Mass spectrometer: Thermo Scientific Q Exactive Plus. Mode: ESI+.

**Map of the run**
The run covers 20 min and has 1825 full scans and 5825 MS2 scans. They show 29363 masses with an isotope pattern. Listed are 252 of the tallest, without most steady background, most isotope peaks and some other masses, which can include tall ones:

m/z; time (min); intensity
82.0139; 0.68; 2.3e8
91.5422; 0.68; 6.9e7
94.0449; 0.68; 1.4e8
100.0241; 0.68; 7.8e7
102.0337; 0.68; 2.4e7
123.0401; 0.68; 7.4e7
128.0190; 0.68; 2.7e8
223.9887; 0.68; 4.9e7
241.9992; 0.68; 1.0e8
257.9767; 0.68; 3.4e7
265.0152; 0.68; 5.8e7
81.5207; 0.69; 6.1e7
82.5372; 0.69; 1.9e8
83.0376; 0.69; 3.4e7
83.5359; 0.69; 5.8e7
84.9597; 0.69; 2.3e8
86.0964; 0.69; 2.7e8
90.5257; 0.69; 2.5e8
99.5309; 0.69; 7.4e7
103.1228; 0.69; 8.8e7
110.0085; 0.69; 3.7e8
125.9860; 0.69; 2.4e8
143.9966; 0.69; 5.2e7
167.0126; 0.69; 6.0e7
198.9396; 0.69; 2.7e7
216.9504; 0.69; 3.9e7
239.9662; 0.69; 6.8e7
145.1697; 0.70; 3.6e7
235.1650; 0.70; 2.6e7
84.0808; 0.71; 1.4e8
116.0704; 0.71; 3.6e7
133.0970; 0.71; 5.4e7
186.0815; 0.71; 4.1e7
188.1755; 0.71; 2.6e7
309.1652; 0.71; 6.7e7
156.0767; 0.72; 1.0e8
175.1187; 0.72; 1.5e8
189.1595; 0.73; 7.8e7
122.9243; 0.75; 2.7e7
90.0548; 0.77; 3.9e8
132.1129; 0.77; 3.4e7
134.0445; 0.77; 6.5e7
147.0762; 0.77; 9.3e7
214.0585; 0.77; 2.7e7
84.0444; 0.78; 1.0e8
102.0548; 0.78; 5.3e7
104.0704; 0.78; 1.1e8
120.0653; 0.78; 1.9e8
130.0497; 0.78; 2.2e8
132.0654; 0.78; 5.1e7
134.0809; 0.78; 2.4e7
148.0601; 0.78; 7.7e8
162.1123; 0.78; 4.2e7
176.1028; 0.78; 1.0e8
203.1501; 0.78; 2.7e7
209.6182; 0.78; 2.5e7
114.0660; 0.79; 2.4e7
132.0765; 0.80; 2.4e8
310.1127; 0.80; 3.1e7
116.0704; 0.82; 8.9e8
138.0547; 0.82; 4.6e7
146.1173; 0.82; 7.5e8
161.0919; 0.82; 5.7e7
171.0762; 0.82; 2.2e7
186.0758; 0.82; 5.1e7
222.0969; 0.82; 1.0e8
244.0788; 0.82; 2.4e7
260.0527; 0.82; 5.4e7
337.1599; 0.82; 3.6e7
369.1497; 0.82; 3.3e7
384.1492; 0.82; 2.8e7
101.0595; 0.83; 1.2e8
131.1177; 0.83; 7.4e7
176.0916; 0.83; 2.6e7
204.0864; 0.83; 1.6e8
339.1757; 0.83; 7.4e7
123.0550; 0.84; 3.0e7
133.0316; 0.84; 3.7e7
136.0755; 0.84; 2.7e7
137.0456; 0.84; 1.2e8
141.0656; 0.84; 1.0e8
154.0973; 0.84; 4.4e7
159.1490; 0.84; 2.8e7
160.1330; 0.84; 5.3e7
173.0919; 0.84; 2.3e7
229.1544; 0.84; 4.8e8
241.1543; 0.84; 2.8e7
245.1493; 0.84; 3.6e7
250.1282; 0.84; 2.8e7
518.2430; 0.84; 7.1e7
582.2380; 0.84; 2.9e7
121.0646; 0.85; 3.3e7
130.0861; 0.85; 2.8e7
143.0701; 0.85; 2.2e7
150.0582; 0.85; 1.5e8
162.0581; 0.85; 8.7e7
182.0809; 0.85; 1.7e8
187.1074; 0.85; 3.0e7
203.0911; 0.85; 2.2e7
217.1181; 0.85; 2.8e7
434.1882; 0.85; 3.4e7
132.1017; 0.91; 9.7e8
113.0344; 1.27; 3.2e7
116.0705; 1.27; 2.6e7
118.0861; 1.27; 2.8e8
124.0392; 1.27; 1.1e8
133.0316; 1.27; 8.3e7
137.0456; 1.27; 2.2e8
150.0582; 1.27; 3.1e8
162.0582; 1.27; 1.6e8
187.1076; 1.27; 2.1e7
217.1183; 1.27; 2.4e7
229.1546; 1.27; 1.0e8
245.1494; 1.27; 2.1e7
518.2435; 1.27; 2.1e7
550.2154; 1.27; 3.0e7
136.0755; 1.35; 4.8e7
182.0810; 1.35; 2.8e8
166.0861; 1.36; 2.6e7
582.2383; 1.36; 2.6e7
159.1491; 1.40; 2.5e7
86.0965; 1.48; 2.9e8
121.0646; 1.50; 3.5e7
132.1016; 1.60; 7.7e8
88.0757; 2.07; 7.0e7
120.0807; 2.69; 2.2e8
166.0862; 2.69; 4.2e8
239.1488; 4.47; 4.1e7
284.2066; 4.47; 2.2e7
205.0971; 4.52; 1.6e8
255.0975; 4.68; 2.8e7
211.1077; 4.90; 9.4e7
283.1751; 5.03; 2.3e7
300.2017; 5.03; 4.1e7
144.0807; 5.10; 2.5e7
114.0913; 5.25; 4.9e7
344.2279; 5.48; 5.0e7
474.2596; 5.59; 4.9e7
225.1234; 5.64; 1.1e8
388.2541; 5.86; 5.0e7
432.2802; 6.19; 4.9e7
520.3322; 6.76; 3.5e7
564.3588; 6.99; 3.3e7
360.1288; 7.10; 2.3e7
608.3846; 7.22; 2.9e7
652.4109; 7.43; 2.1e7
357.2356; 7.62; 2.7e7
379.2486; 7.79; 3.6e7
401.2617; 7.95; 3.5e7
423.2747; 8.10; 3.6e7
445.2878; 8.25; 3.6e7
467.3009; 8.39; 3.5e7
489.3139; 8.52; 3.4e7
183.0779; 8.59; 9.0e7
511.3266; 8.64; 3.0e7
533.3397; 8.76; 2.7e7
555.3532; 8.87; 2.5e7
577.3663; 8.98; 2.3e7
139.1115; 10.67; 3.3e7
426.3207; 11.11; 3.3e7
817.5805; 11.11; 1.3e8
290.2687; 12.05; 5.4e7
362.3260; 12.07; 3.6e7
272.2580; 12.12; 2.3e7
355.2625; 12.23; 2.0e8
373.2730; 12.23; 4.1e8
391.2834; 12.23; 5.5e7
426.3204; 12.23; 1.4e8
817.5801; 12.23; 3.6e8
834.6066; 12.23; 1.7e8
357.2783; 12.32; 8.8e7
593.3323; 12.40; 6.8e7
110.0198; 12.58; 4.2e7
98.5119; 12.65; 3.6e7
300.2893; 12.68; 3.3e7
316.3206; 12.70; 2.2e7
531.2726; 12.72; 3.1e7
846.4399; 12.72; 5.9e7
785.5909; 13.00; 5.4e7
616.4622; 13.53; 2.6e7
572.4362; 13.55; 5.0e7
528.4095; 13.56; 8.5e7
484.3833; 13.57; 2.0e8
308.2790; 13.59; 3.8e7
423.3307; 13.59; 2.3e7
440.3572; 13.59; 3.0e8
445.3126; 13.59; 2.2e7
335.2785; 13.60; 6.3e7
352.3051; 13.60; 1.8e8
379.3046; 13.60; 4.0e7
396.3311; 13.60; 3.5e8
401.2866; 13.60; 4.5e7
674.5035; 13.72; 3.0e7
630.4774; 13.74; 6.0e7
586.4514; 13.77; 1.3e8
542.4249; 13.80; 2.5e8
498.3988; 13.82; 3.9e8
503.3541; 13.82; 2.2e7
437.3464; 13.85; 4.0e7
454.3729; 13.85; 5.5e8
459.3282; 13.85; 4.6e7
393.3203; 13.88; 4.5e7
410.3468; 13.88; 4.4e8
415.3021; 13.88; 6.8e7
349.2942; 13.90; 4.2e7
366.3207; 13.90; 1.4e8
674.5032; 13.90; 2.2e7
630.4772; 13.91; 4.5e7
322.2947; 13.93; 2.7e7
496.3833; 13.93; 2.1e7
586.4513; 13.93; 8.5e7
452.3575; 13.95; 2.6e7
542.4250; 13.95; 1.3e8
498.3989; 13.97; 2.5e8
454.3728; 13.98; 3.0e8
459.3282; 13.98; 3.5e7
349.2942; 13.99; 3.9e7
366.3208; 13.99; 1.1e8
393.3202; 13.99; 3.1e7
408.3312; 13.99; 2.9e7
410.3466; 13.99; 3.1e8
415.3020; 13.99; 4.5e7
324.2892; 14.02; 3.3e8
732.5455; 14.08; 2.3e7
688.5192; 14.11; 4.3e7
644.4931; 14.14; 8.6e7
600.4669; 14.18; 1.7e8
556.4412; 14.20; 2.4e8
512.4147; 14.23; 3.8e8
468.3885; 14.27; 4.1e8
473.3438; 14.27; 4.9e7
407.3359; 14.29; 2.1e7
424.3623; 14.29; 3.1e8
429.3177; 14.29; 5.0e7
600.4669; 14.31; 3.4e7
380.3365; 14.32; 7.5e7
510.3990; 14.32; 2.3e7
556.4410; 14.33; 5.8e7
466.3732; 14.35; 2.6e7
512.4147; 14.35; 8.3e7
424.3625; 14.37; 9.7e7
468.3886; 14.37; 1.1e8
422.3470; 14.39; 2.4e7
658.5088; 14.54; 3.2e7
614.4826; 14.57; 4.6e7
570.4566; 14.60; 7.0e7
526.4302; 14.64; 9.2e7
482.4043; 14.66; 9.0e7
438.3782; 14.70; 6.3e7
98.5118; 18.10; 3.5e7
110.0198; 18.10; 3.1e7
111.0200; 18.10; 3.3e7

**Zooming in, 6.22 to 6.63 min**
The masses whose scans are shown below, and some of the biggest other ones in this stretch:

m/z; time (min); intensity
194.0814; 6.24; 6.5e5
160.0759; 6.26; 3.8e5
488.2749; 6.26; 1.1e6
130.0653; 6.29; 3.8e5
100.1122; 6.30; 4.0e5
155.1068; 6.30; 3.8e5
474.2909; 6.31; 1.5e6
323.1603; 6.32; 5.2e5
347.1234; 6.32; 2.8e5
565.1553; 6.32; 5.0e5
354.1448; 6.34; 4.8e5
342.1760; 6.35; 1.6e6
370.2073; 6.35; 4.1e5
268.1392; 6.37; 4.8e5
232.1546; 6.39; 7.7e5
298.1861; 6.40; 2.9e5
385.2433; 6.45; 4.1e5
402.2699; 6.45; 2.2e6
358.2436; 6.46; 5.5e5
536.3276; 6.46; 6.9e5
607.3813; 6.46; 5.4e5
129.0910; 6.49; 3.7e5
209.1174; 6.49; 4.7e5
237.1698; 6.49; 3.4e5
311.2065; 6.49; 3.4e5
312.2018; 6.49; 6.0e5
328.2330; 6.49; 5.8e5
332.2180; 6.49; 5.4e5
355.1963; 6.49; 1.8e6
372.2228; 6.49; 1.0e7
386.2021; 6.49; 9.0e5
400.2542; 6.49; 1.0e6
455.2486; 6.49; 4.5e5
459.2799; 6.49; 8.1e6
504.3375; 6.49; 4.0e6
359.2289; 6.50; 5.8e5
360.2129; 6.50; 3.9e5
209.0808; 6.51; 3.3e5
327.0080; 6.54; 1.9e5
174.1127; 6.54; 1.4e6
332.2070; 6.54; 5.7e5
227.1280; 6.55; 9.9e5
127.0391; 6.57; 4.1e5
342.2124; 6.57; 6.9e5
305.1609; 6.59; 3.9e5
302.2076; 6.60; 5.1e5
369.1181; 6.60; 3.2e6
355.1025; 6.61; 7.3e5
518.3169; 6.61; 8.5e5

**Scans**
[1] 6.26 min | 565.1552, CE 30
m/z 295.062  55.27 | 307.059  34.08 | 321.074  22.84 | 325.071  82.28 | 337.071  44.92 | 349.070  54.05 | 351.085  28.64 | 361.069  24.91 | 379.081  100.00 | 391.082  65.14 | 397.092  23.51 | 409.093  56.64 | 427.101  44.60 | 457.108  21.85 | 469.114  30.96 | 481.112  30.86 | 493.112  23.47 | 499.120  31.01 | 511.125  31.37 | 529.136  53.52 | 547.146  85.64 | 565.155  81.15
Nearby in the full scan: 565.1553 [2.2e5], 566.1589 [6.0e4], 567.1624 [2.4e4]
Putatively Isoschaftoside (C26H28O14, [M+H]+): O=c1cc(-c2ccc(O)cc2)oc2c(C3OC(CO)C(O)C(O)C3O)c(O)c(C3OCC(O)C(O)C3O)c(O)c12.
Assigned peaks: m/z 307.059 C18H11O5+; m/z 325.071 C18H13O6+; m/z 337.071 C19H13O6+; m/z 351.085 C20H15O6+; m/z 397.092 C21H17O8+; m/z 427.101 C22H19O9+; m/z 469.114 C24H21O10+; m/z 481.112 C25H21O10+; m/z 493.112 C26H21O10+; m/z 511.125 C26H23O11+; m/z 547.146 C26H27O13+; m/z 565.155 precursor

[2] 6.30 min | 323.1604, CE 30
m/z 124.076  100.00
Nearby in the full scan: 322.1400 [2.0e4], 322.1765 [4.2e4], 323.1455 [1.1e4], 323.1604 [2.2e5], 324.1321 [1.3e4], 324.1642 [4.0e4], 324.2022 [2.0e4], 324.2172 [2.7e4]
The ion is C16H23N2O5+.
Assigned peaks: m/z 124.076 C7H10NO+

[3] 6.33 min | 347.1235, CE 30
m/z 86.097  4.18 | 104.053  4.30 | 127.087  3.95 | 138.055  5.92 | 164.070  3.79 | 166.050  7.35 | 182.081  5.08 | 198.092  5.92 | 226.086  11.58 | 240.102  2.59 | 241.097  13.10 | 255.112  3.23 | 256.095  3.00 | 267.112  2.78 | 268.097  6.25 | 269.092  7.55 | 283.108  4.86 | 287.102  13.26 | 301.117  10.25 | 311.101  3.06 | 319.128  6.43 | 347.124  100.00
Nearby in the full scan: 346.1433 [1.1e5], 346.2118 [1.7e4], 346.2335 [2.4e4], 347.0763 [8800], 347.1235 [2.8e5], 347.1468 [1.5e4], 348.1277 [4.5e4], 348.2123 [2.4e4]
C17H19N2O6+; most likely C17H18N2O6 as [M+H]+. No structure assigned.
Assigned peaks: m/z 86.097 C5H12N+; m/z 127.087 C6H11N2O+; m/z 138.055 C7H8NO2+; m/z 164.070 C9H10NO2+; m/z 166.050 C8H8NO3+; m/z 182.081 C9H12NO3+; m/z 226.086 C14H12NO2+; m/z 240.102 C15H14NO2+; m/z 241.097 C14H13N2O2+; m/z 255.112 C15H15N2O2+; m/z 256.095 C12H16O6+•; m/z 267.112 C16H15N2O2+; m/z 268.097 C16H14NO3+; m/z 269.092 C15H13N2O3+; m/z 283.108 C16H15N2O3+; m/z 287.102 C15H15N2O4+; m/z 301.117 C16H17N2O4+; m/z 311.101 C17H15N2O4+; m/z 319.128 C16H19N2O5+; m/z 347.124 precursor

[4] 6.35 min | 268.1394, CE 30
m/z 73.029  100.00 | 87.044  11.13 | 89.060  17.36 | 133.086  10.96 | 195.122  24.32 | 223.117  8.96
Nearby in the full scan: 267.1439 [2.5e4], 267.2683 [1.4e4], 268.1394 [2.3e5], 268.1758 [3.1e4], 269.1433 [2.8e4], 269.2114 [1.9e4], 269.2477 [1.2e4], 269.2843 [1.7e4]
C10H22NO7+; most likely C10H18O7 as [M+NH4]+. No structure assigned. Likely class: Carboxylic acids and derivatives.
Assigned peaks: m/z 73.029 C3H5O2+; m/z 87.044 C4H7O2+; m/z 89.060 C4H9O2+; m/z 195.122 C8H19O5+; m/z 223.117 C9H19O6+
Ranked candidates for C10H18O7 [M+NH4]+: 2-[2-[2-(2-formyloxyethoxy)ethoxy]ethoxy]ethyl formate, O=COCCOCCOCCOCCOC=O, p=0.44; O=CC(=O)OCCOCCOCCOCCO (in silico), p=0.06; other, p=0.50

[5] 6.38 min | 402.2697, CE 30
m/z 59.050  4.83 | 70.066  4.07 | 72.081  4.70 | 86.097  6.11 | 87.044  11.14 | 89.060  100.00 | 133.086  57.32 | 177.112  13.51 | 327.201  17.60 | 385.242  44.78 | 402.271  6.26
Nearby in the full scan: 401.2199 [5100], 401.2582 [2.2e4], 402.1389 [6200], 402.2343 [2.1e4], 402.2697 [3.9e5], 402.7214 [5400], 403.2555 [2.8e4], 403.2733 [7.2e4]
C17H40NO9+; most likely C17H36O9 as [M+NH4]+. No structure assigned. Likely class: Organooxygen compounds.
Assigned peaks: m/z 59.050 C3H7O+; m/z 87.044 C4H7O2+; m/z 89.060 C4H9O2+; m/z 177.112 C8H17O4+; m/z 327.201 C14H31O8+; m/z 385.242 C17H37O9+; m/z 402.271 precursor
Ranked candidates for C17H36O9 [M+NH4]+: COCCOCCOCCOCCOCCOCCOCCOCCO, p=0.23; OCCOCCOCCOCCCOCCOCCOCCOCCO (in silico), p=0.06; OCCOCCOCCCOCCOCCOCCOCCOCCO (in silico), p=0.03; other, p=0.68

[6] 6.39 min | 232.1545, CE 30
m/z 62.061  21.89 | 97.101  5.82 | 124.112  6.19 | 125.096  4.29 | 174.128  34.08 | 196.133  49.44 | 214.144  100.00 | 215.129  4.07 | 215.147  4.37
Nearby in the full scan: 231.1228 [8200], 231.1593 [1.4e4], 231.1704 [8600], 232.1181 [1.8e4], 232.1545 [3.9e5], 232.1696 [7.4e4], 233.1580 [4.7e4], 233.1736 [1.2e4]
The ion is C11H22NO4+.
Assigned peaks: m/z 62.061 C2H8NO+; m/z 97.101 C7H13+; m/z 124.112 C8H14N+; m/z 125.096 C8H13O+; m/z 196.133 C11H18NO2+; m/z 214.144 C11H20NO3+; m/z 215.129 C11H19O4+

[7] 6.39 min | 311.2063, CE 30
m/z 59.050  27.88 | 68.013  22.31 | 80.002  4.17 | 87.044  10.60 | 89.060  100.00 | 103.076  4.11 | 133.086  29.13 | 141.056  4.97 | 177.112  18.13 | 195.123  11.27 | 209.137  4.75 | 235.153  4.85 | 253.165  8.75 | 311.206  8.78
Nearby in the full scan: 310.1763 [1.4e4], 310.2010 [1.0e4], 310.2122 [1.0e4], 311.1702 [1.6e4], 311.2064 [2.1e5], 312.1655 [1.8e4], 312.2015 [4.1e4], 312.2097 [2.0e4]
C14H31O7+; most likely C14H30O7 as [M+H]+. No structure assigned. Likely class: Organooxygen compounds.
Assigned peaks: m/z 59.050 C3H7O+; m/z 87.044 C4H7O2+; m/z 89.060 C4H9O2+; m/z 103.076 C5H11O2+; m/z 177.112 C8H17O4+; m/z 195.123 C8H19O5+; m/z 235.153 C11H23O5+; m/z 253.165 C11H25O6+; m/z 311.206 precursor
Ranked candidates for C14H30O7 [M+H]+: CC(O)COC(C)COCCOCCOCCOCCO (in silico), p=0.08; CC(CO)OCC(C)OCCOCCOCCOCCO (in silico), p=0.07; CC(O)COCCOCCOCCOCCOCC(C)O (in silico), p=0.03; other, p=0.82

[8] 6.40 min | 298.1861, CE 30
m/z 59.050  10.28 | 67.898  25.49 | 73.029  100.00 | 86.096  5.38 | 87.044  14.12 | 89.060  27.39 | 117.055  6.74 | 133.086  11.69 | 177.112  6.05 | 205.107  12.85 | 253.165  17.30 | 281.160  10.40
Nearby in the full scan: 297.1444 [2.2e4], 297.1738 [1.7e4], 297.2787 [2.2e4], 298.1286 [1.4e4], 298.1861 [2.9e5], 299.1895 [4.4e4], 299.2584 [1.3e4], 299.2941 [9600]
The ion is C12H28NO7+. Likely class: Carboxylic acids and derivatives.
Assigned peaks: m/z 59.050 C3H7O+; m/z 73.029 C3H5O2+; m/z 87.044 C4H7O2+; m/z 89.060 C4H9O2+; m/z 117.055 C5H9O3+; m/z 177.112 C8H17O4+; m/z 205.107 C9H17O5+; m/z 253.165 C11H25O6+; m/z 281.160 C12H25O7+

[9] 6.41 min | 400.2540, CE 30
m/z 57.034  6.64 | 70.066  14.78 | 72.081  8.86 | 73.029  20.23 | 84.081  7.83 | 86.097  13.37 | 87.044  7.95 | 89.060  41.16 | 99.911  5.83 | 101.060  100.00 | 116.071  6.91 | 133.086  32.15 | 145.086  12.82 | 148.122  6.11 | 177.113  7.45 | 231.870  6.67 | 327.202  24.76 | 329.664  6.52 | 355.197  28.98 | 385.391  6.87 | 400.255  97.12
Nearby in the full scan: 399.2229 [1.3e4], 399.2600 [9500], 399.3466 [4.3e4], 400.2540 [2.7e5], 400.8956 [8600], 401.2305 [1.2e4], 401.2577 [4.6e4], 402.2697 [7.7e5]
C17H38NO9+; most likely C17H34O9 as [M+NH4]+. No structure assigned.
Assigned peaks: m/z 57.034 C3H5O+; m/z 73.029 C3H5O2+; m/z 87.044 C4H7O2+; m/z 89.060 C4H9O2+; m/z 101.060 C5H9O2+; m/z 145.086 C7H13O3+; m/z 327.202 C14H31O8+; m/z 355.197 C15H31O9+; m/z 400.255 precursor
Ranked candidates for C17H34O9 [M+NH4]+: OCCOCCOCCOCCOCCOCCOCCOCC1CO1, p=0.08; CCC(=O)OCCOCCOCCOCCOCCOCCOCCO (in silico), p=0.06; CCOC(=O)CCOCCOCCOCCOCCOCCOCCO, p=0.04; O=CCCOCCOCCOCCOCCOCCOCCOCCO (in silico), p=0.04; CC(=O)COCCOCCOCCOCCOCCOCCOCCO (in silico), p=0.03; other, p=0.75

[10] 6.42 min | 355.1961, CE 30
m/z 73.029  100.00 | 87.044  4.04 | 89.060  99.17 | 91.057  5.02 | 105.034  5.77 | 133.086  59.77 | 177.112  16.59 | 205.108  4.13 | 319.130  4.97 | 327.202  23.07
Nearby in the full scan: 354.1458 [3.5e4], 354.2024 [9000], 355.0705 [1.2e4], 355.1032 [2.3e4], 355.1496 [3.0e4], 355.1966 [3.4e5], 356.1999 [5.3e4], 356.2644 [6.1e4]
Elutes with scan 9, whose fragments include this mass, so it may be a piece formed before the scan. From this scan alone: C15H31O9+; most likely C15H30O9 as [M+H]+. No structure assigned. Likely class: Carboxylic acids and derivatives.
Assigned peaks: m/z 73.029 C3H5O2+; m/z 87.044 C4H7O2+; m/z 89.060 C4H9O2+; m/z 105.034 C7H5O+; m/z 177.112 C8H17O4+; m/z 205.108 C9H17O5+; m/z 327.202 C14H31O8+
Ranked candidates for C15H30O9 [M+H]+: O=COCCOCCOCCOCCOCCOCCOCCO (in silico), p=0.22; other, p=0.78

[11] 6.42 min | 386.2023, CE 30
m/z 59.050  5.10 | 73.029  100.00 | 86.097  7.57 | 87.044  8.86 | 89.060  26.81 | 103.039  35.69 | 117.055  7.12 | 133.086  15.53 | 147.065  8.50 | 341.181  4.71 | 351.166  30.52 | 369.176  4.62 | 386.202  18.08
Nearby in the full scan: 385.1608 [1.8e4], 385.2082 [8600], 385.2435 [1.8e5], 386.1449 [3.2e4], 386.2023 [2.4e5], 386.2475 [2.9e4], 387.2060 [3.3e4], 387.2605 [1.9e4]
C15H32NO10+; most likely C15H28O10 as [M+NH4]+. No structure assigned. Likely class: Carboxylic acids and derivatives.
Assigned peaks: m/z 59.050 C3H7O+; m/z 73.029 C3H5O2+; m/z 87.044 C4H7O2+; m/z 89.060 C4H9O2+; m/z 103.039 C4H7O3+; m/z 117.055 C5H9O3+; m/z 147.065 C6H11O4+; m/z 341.181 C14H29O9+; m/z 351.166 C15H27O9+; m/z 369.176 C15H29O10+; m/z 386.202 precursor
Ranked candidates for C15H28O10 [M+NH4]+: O=COCCOCCOCCOCCOCCOCCOCC(=O)O (in silico), p=0.17; O=COC(=O)COCCOCCOCCOCCOCCOCCO (in silico), p=0.04; other, p=0.79

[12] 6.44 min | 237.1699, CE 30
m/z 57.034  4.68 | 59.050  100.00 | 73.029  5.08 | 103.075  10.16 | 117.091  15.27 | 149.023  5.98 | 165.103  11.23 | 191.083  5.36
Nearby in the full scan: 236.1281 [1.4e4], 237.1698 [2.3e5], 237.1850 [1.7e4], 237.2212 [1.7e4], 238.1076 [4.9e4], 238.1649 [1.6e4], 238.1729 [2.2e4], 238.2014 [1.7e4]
C11H25O5+; most likely C11H24O5 as [M+H]+. No structure assigned. Likely class: Organooxygen compounds.
Assigned peaks: m/z 57.034 C3H5O+; m/z 59.050 C3H7O+; m/z 73.029 C3H5O2+; m/z 103.075 C5H11O2+; m/z 117.091 C6H13O2+

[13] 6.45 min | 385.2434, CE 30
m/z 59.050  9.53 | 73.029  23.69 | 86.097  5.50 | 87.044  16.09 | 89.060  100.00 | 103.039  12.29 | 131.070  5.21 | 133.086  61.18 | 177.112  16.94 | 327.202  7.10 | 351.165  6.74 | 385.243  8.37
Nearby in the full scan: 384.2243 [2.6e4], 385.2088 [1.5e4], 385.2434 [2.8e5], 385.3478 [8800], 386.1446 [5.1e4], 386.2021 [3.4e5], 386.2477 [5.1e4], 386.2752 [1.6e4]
Appears at about the same time as scan 5, and the two masses fit one molecule, C17H36O9, as [M+NH4]+ there and [M+H]+ here. So this ion is probably C17H37O9+.
Assigned peaks: m/z 59.050 C3H7O+; m/z 73.029 C3H5O2+; m/z 87.044 C4H7O2+; m/z 89.060 C4H9O2+; m/z 103.039 C4H7O3+; m/z 131.070 C6H11O3+; m/z 177.112 C8H17O4+; m/z 327.202 C14H31O8+; m/z 385.243 precursor
Ranked candidates for C17H36O9 [M+H]+: COCCOCCOCCOCCOCCOCCOCCOCCO, p=0.15; CC(CO)OCCOCCOCCOCCOCCOCCOCCO (in silico), p=0.08; CC(O)COCCOCCOCCOCCOCCOCCOCCO, p=0.05; OCCCOCCOCCOCCOCCOCCOCCOCCO (in silico), p=0.03; other, p=0.69

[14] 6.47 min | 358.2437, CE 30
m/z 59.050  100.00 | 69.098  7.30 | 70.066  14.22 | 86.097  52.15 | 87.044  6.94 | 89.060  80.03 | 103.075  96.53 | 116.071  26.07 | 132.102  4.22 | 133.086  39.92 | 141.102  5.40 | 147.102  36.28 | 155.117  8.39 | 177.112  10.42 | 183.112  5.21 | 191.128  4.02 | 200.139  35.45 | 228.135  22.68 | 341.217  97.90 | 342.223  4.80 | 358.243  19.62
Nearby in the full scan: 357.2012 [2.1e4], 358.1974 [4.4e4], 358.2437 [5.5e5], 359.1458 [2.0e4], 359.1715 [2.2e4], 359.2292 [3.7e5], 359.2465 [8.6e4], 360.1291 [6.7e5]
The ion is C15H36NO8+. Likely class: Organooxygen compounds.
Assigned peaks: m/z 59.050 C3H7O+; m/z 87.044 C4H7O2+; m/z 89.060 C4H9O2+; m/z 103.075 C5H11O2+; m/z 147.102 C7H15O3+; m/z 177.112 C8H17O4+; m/z 191.128 C9H19O4+; m/z 341.217 C15H33O8+; m/z 358.243 precursor

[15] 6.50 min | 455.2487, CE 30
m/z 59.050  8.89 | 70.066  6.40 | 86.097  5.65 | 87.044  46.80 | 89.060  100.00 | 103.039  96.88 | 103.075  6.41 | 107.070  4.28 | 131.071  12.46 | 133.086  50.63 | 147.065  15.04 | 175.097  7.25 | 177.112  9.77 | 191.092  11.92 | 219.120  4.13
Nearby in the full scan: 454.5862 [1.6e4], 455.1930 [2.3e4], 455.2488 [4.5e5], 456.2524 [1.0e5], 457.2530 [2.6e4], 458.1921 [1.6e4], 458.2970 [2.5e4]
The ion is C20H39O11+.
Assigned peaks: m/z 59.050 C3H7O+; m/z 87.044 C4H7O2+; m/z 89.060 C4H9O2+; m/z 103.039 C4H7O3+; m/z 103.075 C5H11O2+; m/z 107.070 C4H11O3+; m/z 131.071 C6H11O3+; m/z 147.065 C6H11O4+; m/z 175.097 C8H15O4+; m/z 177.112 C8H17O4+; m/z 191.092 C8H15O5+
Ranked candidates for C20H38O11 [M+H]+: O=C1COCCOCCOCCOCCOCCOCCOCCOCCOCCO1 (in silico), p=0.13; COC(=O)CCOCCOCCOCCOCCOCCOCCOCCC(=O)OC, p=0.09; other, p=0.78

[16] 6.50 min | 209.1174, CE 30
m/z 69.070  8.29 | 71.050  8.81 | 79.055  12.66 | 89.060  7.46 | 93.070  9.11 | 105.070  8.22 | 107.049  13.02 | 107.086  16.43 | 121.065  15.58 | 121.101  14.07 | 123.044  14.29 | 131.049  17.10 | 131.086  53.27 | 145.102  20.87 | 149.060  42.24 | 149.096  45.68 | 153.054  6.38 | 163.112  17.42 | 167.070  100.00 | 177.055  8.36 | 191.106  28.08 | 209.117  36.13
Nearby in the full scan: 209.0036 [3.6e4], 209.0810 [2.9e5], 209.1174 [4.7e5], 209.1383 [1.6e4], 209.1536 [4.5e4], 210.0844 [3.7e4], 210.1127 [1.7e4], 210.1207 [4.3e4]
The ion is C12H17O3+.
Assigned peaks: m/z 69.070 C5H9+; m/z 71.050 C4H7O+; m/z 79.055 C6H7+; m/z 93.070 C7H9+; m/z 105.070 C8H9+; m/z 107.049 C7H7O+; m/z 107.086 C8H11+; m/z 121.065 C8H9O+; m/z 121.101 C9H13+; m/z 123.044 C7H7O2+; m/z 131.049 C9H7O+; m/z 131.086 C10H11+; m/z 145.102 C11H13+; m/z 149.060 C9H9O2+; m/z 149.096 C10H13O+; m/z 153.054 C8H9O3+; m/z 163.112 C11H15O+; m/z 167.070 C9H11O3+; m/z 191.106 C12H15O2+; m/z 209.117 precursor

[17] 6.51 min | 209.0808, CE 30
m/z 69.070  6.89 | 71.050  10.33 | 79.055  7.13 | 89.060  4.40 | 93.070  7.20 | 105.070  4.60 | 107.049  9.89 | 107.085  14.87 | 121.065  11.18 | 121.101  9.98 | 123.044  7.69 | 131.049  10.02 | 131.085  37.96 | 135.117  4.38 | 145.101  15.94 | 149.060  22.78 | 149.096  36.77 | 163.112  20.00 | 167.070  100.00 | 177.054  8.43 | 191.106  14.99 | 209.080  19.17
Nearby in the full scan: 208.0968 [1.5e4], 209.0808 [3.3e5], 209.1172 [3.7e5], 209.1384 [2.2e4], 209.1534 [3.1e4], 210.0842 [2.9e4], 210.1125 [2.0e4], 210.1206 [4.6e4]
The ion is C11H13O4+.
Assigned peaks: m/z 69.070 C5H9+; m/z 71.050 C4H7O+; m/z 79.055 C6H7+; m/z 89.060 C4H9O2+; m/z 93.070 C7H9+; m/z 105.070 C8H9+; m/z 107.049 C7H7O+; m/z 107.085 C8H11+; m/z 121.065 C8H9O+; m/z 121.101 C9H13+; m/z 123.044 C7H7O2+; m/z 131.049 C9H7O+; m/z 131.085 C10H11+; m/z 149.060 C9H9O2+; m/z 167.070 C9H11O3+; m/z 177.054 C10H9O3+; m/z 209.080 precursor

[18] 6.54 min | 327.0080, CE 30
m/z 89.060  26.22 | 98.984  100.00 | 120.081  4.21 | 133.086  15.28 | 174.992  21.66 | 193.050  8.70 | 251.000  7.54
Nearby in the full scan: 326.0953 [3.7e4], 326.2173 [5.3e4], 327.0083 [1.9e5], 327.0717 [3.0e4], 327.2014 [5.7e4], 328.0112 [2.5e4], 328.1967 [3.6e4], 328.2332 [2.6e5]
The ion is C9H19Cl3O4P+. Likely class: Organic phosphoric acids and derivatives.
Ranked candidates for C9H18Cl3O4P [M+H]+: Tris(1-chloro-2-propyl)phosphate, CC(CCl)OP(=O)(OC(C)CCl)OC(C)CCl, p=0.28; bis(1-chloropropan-2-yl) 2-chloropropyl phosphate, CC(Cl)COP(=O)(OC(C)CCl)OC(C)CCl, p=0.05; Tris(2-chloropropyl) phosphate, CC(Cl)COP(=O)(OCC(C)Cl)OCC(C)Cl, p=0.04; other, p=0.63

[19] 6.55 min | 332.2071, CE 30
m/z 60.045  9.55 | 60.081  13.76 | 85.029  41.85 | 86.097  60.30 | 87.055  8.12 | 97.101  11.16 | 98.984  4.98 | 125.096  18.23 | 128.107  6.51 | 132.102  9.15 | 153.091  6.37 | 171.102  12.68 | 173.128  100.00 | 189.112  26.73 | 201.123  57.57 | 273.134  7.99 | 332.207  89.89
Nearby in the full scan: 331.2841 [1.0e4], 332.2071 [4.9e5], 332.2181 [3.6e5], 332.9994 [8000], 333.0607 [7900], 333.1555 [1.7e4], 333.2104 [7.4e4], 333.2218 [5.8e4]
[M+H]+ of CAR 9:1;O2, C16H29NO6 (rule-based lipid annotation).
Assigned peaks: m/z 60.045 C2H6NO+; m/z 60.081 C3H10N+; m/z 85.029 C4H5O2+; m/z 86.097 C5H12N+; m/z 97.101 C7H13+; m/z 125.096 C8H13O+; m/z 128.107 C7H14NO+; m/z 132.102 C6H14NO2+; m/z 153.091 C9H13O2+; m/z 171.102 C9H15O3+; m/z 189.112 C9H17O4+; m/z 273.134 C13H21O6+; m/z 332.207 precursor

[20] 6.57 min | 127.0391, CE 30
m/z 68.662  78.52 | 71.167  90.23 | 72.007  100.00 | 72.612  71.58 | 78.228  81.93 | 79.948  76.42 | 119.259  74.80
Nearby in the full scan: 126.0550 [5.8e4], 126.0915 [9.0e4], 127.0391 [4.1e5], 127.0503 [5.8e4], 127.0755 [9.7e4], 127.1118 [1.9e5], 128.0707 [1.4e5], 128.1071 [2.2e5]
Best ion formula, uncertain: C6H7O3+. This ion alone may not settle the call. Much of the strong signal is not assigned to this ion.

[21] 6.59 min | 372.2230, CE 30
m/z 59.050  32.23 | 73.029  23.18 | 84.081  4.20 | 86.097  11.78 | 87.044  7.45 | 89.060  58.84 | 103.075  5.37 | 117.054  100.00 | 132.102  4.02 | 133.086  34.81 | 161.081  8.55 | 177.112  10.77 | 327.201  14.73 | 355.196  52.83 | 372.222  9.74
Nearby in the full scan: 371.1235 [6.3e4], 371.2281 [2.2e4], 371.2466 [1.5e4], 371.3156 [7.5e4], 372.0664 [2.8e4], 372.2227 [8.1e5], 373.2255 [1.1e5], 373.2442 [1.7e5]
[M+NH4]+ of C15H30O9, probably COC(=O)COCCOCCOCCOCCOCCOCCO. Likely class: Carboxylic acids and derivatives.
Assigned peaks: m/z 59.050 C3H7O+; m/z 73.029 C3H5O2+; m/z 87.044 C4H7O2+; m/z 89.060 C4H9O2+; m/z 103.075 C5H11O2+; m/z 117.054 C5H9O3+; m/z 161.081 C7H13O4+; m/z 177.112 C8H17O4+; m/z 327.201 C14H31O8+; m/z 355.196 C15H31O9+; m/z 372.222 precursor
Ranked candidates for C15H30O9 [M+NH4]+: COC(=O)COCCOCCOCCOCCOCCOCCO, p=0.70; O=C(O)CCOCCOCCOCCOCCOCCOCCO, p=0.05; other, p=0.25

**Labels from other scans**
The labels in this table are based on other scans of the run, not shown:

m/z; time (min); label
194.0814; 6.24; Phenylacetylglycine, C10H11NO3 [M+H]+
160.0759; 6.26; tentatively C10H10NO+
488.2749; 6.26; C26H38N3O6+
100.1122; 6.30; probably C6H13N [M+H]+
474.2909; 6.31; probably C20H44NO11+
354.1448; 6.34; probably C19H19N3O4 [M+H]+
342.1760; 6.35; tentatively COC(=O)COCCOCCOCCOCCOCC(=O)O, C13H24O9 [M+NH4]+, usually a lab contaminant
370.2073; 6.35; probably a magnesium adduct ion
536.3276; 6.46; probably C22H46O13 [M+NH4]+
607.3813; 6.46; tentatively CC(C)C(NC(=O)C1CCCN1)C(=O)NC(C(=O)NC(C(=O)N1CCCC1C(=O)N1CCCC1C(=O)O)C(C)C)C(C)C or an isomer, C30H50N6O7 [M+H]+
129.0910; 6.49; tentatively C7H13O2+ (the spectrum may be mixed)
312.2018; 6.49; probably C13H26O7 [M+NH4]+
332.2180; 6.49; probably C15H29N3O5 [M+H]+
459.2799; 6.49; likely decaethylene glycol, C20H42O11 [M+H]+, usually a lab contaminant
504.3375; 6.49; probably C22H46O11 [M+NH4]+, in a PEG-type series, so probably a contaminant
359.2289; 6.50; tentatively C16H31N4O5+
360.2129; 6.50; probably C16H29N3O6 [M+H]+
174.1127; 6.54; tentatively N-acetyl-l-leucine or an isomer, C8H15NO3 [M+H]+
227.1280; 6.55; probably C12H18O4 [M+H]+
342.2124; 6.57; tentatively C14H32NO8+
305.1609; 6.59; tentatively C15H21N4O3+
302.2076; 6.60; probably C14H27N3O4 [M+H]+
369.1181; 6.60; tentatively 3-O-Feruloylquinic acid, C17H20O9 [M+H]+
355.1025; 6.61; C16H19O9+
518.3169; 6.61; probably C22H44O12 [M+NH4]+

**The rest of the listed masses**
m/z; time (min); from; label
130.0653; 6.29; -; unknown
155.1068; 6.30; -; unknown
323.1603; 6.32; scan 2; C16H23N2O5+
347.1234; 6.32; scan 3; probably C17H18N2O6 [M+H]+
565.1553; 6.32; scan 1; putatively Isoschaftoside, C26H28O14 [M+H]+
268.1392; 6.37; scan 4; probably C10H18O7 [M+NH4]+
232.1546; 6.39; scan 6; C11H22NO4+
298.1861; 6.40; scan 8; C12H28NO7+
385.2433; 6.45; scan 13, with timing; probably [M+H]+ of the molecule that gives 402.2699 (C17H36O9)
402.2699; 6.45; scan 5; probably C17H36O9 [M+NH4]+
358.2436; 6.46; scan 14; C15H36NO8+
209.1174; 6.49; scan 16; C12H17O3+
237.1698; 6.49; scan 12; probably C11H24O5 [M+H]+
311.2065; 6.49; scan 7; probably C14H30O7 [M+H]+
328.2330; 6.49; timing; probably [M+NH4]+ of the molecule that gives 311.2065 (C14H30O7)
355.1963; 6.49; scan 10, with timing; probably [M+H]+ of the molecule that gives 372.2228 (likely COC(=O)COCCOCCOCCOCCOCCOCCO), usually a lab contaminant
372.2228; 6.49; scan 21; likely COC(=O)COCCOCCOCCOCCOCCOCCO, C15H30O9 [M+NH4]+, usually a lab contaminant
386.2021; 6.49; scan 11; probably C15H28O10 [M+NH4]+
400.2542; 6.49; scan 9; probably C17H34O9 [M+NH4]+
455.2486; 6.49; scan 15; C20H39O11+
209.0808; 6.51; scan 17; C11H13O4+
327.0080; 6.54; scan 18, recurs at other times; C9H19Cl3O4P+ (perhaps background, or a peak's tail)
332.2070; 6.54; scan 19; CAR 9:1;O2, C16H29NO6 [M+H]+
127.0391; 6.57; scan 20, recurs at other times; tentatively C6H7O3+ (the spectrum may be mixed) (perhaps background, or a peak's tail)

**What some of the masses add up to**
- At 6.45 min, 2 masses probably come from one molecule, C17H36O9: 402.2699 [M+NH4]+ and 385.2433 [M+H]+.
- At 6.49 min, 2 masses probably come from one molecule, likely COC(=O)COCCOCCOCCOCCOCCOCCO (C15H30O9), usually a lab contaminant: 372.2228 [M+NH4]+ and 355.1963 [M+H]+.
- At 6.49 min, 2 masses probably come from one molecule, C14H30O7: 311.2065 [M+H]+ and 328.2330 [M+NH4]+.